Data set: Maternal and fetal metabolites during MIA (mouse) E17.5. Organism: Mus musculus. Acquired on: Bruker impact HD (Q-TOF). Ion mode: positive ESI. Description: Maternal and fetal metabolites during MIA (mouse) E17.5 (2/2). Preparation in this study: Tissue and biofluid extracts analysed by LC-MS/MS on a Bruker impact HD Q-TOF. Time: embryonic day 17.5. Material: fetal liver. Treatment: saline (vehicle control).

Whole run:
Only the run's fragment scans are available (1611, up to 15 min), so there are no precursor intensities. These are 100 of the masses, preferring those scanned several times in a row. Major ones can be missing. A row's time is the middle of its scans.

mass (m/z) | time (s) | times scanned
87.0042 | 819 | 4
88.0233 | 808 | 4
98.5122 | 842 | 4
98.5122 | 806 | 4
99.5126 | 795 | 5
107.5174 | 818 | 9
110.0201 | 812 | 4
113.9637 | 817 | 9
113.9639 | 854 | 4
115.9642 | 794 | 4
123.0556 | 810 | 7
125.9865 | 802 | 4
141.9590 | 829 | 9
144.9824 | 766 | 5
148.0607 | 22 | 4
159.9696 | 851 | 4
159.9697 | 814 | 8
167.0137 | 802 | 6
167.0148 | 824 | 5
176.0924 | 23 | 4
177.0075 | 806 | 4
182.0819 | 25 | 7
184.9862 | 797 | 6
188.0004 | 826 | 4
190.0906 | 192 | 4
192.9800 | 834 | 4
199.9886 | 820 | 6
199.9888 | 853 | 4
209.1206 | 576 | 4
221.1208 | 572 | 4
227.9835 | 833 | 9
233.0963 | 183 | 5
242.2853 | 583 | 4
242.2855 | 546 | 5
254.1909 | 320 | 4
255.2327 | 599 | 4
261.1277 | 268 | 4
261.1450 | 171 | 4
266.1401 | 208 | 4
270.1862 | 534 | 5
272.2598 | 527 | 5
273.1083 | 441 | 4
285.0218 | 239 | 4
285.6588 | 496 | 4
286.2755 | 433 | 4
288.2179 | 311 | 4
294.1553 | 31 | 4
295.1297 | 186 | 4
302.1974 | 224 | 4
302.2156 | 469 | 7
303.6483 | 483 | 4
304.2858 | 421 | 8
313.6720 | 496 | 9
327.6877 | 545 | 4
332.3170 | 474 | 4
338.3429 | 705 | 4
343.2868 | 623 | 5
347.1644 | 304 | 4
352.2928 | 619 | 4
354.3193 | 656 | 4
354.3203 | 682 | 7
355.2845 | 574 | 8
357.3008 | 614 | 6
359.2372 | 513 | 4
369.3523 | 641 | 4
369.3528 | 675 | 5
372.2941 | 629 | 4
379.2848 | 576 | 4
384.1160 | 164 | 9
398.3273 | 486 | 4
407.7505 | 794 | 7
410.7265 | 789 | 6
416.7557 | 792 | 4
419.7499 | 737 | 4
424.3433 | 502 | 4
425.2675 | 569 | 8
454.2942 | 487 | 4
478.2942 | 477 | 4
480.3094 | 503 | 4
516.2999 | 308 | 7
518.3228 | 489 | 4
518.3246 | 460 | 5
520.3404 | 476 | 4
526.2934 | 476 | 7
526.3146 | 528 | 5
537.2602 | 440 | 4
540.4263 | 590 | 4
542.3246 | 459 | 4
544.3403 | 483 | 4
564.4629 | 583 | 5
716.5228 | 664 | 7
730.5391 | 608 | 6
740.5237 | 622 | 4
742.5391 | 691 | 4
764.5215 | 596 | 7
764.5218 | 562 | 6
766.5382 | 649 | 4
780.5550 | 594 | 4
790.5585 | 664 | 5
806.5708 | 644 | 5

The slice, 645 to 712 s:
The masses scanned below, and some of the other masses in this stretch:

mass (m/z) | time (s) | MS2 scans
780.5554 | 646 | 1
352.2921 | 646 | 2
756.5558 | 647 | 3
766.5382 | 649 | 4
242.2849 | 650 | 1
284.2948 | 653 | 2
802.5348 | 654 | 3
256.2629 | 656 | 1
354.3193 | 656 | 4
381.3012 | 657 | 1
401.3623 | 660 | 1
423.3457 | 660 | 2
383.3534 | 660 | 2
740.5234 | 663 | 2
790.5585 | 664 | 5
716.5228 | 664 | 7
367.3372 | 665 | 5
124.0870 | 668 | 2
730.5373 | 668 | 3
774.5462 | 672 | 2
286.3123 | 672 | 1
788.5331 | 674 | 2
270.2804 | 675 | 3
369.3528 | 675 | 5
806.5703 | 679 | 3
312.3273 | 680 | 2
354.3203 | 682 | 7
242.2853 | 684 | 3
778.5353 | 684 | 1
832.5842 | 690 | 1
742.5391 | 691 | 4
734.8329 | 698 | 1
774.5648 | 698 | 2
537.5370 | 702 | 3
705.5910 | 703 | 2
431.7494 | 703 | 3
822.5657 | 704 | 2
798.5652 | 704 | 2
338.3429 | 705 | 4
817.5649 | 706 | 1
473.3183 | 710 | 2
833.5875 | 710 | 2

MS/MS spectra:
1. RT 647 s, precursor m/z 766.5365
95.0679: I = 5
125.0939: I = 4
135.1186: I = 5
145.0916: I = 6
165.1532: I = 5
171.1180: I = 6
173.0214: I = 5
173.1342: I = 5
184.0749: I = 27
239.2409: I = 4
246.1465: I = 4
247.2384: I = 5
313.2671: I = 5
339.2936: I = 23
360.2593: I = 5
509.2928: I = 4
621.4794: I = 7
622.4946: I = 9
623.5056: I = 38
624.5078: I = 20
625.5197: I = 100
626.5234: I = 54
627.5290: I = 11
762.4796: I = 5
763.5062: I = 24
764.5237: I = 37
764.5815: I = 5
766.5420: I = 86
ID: The ion is C43H77NO8P+. Estimated probability 0.99. Class: Glycerophospholipids.
Fragment ions: m/z 171.1180 C13H15+; m/z 173.0214 C3H10O6P+; m/z 184.0749 C12H10NO+; m/z 622.4946 C37H69NO4P+; m/z 624.5078 C37H71NO4P+; m/z 625.5197 C41H69O4+; m/z 626.5234 C37H73NO4P+; m/z 766.5420 C43H77NO8P+ (precursor)

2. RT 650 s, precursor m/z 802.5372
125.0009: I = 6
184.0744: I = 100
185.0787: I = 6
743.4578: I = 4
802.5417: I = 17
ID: Best ion formula, uncertain: C44H78NNaO8P+. Estimated probability 0.86. Class: Glycerophospholipids. A better scan would help confirm this.
Fragment ions: m/z 743.4578 C41H69NaO8P+ (C3H9N lost); m/z 802.5417 C44H78NNaO8P+ (precursor)

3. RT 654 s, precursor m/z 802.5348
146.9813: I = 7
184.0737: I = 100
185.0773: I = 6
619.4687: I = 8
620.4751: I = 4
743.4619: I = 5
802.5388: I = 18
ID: Best ion formula, uncertain: C44H78NNaO8P+. Estimated probability 0.87. Class: Glycerophospholipids.
Fragment ions: m/z 146.9813 C2H5NaO4P+; m/z 743.4619 C41H69NaO8P+ (C3H9N lost); m/z 802.5388 C44H78NNaO8P+ (precursor)

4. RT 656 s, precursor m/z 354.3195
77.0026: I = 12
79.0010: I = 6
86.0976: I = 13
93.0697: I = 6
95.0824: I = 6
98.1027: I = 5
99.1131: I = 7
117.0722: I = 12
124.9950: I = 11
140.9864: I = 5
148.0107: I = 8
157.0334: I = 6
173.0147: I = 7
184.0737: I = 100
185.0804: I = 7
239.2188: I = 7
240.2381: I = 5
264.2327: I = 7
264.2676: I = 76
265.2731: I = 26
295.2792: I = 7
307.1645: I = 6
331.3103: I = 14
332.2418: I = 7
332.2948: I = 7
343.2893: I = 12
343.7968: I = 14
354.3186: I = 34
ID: Low-mass fragments fit 93.0697 C7H9+, 86.0976 C5H12N+.

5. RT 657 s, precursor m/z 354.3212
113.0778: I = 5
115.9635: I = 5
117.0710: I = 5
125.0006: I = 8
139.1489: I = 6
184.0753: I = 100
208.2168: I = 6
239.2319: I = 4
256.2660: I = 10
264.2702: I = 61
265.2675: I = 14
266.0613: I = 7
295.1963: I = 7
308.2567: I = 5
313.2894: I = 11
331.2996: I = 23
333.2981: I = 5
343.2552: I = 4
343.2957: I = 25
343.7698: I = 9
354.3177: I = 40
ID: Low-mass fragments fit 139.1489 C10H19+, 117.0710 C9H9+.

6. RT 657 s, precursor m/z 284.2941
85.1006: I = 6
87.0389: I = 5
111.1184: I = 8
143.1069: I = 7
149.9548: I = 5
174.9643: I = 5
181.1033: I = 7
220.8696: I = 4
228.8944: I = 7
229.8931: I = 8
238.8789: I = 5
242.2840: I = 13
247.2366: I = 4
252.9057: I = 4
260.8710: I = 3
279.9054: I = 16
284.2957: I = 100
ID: Best ion formula, uncertain: C18H38NO+.

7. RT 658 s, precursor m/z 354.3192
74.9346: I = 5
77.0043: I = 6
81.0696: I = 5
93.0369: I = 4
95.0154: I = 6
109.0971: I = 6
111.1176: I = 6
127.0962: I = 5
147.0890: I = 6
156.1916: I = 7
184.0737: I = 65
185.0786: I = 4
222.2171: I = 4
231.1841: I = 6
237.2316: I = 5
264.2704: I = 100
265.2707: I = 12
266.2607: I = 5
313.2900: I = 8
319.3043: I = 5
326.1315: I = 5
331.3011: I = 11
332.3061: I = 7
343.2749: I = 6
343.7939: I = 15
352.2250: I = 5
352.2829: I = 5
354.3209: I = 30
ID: Low-mass fragments fit 111.1176 C8H15+, 81.0696 C6H9+.

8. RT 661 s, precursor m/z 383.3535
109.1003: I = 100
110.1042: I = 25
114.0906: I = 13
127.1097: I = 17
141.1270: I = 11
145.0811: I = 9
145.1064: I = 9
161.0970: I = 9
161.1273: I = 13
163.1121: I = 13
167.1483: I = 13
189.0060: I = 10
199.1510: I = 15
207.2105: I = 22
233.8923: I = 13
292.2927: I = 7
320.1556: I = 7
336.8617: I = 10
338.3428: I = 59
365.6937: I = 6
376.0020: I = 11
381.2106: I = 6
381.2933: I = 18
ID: Best ion formula, uncertain: C24H47O3+.

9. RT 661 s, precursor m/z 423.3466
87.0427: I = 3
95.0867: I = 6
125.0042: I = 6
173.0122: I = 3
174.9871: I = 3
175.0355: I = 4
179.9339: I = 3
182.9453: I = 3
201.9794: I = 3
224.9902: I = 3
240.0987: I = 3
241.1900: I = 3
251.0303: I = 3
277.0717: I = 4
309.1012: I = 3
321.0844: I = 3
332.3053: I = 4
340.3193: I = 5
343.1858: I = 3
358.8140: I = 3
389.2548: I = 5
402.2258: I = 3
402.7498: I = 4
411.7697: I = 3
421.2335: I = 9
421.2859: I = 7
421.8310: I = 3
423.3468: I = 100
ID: Best ion formula, uncertain: C24H48NaO4+. This ion alone may not settle the call.

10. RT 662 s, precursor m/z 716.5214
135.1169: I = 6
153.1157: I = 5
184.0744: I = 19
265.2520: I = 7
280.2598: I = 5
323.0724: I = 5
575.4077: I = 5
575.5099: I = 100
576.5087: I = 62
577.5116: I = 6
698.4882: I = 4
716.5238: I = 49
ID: The ion is C39H75NO8P+.

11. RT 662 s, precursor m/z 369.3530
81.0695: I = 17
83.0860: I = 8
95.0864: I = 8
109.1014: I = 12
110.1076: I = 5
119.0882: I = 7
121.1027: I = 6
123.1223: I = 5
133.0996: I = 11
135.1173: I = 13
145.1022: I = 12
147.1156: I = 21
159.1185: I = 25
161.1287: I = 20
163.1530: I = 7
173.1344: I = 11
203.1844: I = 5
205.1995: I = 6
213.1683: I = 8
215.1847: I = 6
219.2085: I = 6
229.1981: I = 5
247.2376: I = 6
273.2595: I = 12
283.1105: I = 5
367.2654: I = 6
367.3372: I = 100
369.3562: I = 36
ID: The ion is C27H45+.

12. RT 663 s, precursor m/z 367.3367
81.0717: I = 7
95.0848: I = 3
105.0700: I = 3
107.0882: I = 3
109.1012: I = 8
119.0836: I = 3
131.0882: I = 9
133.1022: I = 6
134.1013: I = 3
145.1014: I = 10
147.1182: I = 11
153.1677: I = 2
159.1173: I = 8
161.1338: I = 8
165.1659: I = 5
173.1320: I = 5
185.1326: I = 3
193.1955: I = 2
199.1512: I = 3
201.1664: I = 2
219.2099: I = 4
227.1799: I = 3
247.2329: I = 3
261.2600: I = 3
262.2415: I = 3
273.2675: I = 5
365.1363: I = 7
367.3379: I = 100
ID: The ion is C27H43+. Estimated probability 0.93.
Fragment ions: m/z 95.0848 C7H11+; m/z 105.0700 C8H9+; m/z 109.1012 C8H13+; m/z 133.1022 C10H13+; m/z 145.1014 C11H13+; m/z 147.1182 C11H15+; m/z 159.1173 C12H15+; m/z 161.1338 C12H17+; m/z 173.1320 C13H17+; m/z 185.1326 C14H17+; m/z 193.1955 C14H25+; m/z 219.2099 C16H27+; m/z 227.1799 C17H23+; m/z 367.3379 C27H43+ (precursor)

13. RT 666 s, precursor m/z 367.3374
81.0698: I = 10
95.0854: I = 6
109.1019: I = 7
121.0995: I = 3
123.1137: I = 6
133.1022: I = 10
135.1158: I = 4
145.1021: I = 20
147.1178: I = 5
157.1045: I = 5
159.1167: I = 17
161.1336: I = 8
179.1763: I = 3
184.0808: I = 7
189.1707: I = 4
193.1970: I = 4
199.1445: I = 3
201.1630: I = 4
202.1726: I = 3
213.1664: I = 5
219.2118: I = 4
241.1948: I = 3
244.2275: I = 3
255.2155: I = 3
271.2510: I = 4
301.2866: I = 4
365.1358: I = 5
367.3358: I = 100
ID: Best ion formula, uncertain: C27H43+. Estimated probability 0.83.
Fragment ions: m/z 81.0698 C6H9+; m/z 95.0854 C7H11+; m/z 109.1019 C8H13+; m/z 133.1022 C10H13+; m/z 135.1158 C10H15+; m/z 145.1021 C11H13+; m/z 147.1178 C11H15+; m/z 159.1167 C12H15+; m/z 161.1336 C12H17+; m/z 201.1630 C15H21+; m/z 219.2118 C16H27+; m/z 241.1948 C18H25+; m/z 301.2866 C22H37+ (C5H6 lost); m/z 367.3358 C27H43+ (precursor)

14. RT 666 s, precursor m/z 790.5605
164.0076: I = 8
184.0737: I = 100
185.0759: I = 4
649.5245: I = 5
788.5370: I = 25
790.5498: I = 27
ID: Probably PC 34:2;O2, C42H80NO10P, as [M+H]+. Estimated probability 0.75.
Fragment ions: m/z 184.0737 C5H15NO4P+

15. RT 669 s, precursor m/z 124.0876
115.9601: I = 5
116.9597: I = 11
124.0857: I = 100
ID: Best ion formula, uncertain: C6H10N3+. A better scan would help confirm this.

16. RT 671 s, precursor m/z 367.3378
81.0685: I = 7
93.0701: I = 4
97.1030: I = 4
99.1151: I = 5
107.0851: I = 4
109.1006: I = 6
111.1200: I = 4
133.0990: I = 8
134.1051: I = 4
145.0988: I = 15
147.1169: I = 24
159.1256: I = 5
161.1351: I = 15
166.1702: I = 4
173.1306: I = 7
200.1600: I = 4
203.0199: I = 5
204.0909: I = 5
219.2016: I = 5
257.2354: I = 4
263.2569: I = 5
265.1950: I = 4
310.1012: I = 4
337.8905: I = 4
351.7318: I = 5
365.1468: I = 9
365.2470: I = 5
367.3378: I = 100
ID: Best ion formula, uncertain: C27H43+. A better scan would help confirm this.

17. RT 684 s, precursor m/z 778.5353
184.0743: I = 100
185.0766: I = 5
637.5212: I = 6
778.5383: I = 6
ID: The ion is C44H77NO8P+. Estimated probability 1.00. Class: Glycerophospholipids.
Fragment ions: m/z 637.5212 C42H69O4+; m/z 778.5383 C44H77NO8P+ (precursor)

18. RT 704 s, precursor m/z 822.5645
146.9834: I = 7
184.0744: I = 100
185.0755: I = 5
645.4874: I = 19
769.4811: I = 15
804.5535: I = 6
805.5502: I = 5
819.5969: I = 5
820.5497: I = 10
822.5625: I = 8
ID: [M+H]+ of PC 38:6;O, C46H80NO9P. Estimated probability 0.96.
Fragment ions: m/z 146.9834 C4H4O4P+; m/z 804.5535 C46H79NO8P+ (H2O lost); m/z 822.5625 C46H81NO9P+ (precursor)

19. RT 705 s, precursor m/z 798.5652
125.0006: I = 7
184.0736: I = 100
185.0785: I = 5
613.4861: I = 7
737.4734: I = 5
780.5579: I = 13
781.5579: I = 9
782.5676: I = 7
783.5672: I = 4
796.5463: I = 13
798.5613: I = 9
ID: [M+H]+ of PC 36:4;O, C44H80NO9P. Estimated probability 0.92.
Fragment ions: m/z 125.0006 C2H6O4P+; m/z 184.0736 C5H15NO4P+; m/z 780.5579 C44H79NO8P+ (H2O lost); m/z 798.5613 C44H81NO9P+ (precursor)

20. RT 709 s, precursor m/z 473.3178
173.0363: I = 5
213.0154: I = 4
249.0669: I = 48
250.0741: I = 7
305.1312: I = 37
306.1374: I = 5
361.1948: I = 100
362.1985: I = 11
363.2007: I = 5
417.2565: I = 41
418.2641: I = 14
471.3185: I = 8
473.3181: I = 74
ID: Likely formula C29H45O3P ([M+H]+, ion C29H46O3P+). Estimated probability 0.91. Class: Benzene and substituted derivatives.
Fragment ions: m/z 173.0363 C7H10O3P+; m/z 249.0669 C13H14O3P+; m/z 305.1312 C17H22O3P+; m/z 361.1948 C21H30O3P+; m/z 417.2565 C25H38O3P+ (C4H8 lost); m/z 473.3181 C29H46O3P+ (precursor)
Ranked candidates for C29H45O3P [M+H]+: CC(C)(C)c1ccc(OP(C)(=O)Oc2ccc(C(C)(C)C)cc2C(C)(C)C)c(C(C)(C)C)c1, p=0.25; bis(2,4-ditert-butylphenyl) methyl phosphite, COP(Oc1ccc(C(C)(C)C)cc1C(C)(C)C)Oc1ccc(C(C)(C)C)cc1C(C)(C)C, p=0.14; Cc1cc(C(C)(C)C)c(OP(O)Oc2ccc(C(C)(C)C)cc2C(C)(C)C)c(C(C)(C)C)c1, p=0.11; other, p=0.50

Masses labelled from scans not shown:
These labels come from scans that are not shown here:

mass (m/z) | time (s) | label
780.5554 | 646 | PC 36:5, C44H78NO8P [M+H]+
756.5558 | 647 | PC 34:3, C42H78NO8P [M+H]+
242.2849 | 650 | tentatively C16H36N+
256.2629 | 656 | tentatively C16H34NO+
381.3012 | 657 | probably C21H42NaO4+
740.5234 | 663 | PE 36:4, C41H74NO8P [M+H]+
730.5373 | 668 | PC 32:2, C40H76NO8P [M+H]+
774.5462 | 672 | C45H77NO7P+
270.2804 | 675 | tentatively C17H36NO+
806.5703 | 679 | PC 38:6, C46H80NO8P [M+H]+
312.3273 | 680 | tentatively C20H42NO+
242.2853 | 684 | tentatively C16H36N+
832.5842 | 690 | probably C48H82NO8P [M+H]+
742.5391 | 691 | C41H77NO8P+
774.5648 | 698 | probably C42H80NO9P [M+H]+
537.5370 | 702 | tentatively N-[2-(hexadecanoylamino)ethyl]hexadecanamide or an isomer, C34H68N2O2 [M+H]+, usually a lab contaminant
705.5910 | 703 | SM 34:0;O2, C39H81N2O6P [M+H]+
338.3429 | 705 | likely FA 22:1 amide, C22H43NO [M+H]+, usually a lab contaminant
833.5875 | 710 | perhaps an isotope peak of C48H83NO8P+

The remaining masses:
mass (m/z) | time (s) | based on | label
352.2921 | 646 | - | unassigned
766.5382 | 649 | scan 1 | C43H77NO8P+
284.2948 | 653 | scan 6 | tentatively C18H38NO+
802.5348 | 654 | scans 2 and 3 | tentatively C44H78NNaO8P+
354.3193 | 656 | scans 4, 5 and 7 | unassigned
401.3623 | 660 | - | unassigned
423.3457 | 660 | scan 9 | tentatively C24H48NaO4+
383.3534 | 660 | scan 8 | tentatively C24H47O3+
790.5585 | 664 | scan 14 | likely PC 34:2;O2, C42H80NO10P [M+H]+
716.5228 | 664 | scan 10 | probably C39H75NO8P+
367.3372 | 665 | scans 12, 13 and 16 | C27H43+
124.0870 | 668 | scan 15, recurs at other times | tentatively C6H10N3+ (perhaps background, or a peak's tail)
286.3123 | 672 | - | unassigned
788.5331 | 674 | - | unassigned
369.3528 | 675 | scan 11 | probably C27H45+
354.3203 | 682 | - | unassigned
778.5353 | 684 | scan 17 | C44H77NO8P+
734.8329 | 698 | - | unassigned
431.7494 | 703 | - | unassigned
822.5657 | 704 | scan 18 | PC 38:6;O, C46H80NO9P [M+H]+
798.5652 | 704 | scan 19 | PC 36:4;O, C44H80NO9P [M+H]+
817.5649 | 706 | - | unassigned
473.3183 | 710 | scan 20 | probably C29H45O3P [M+H]+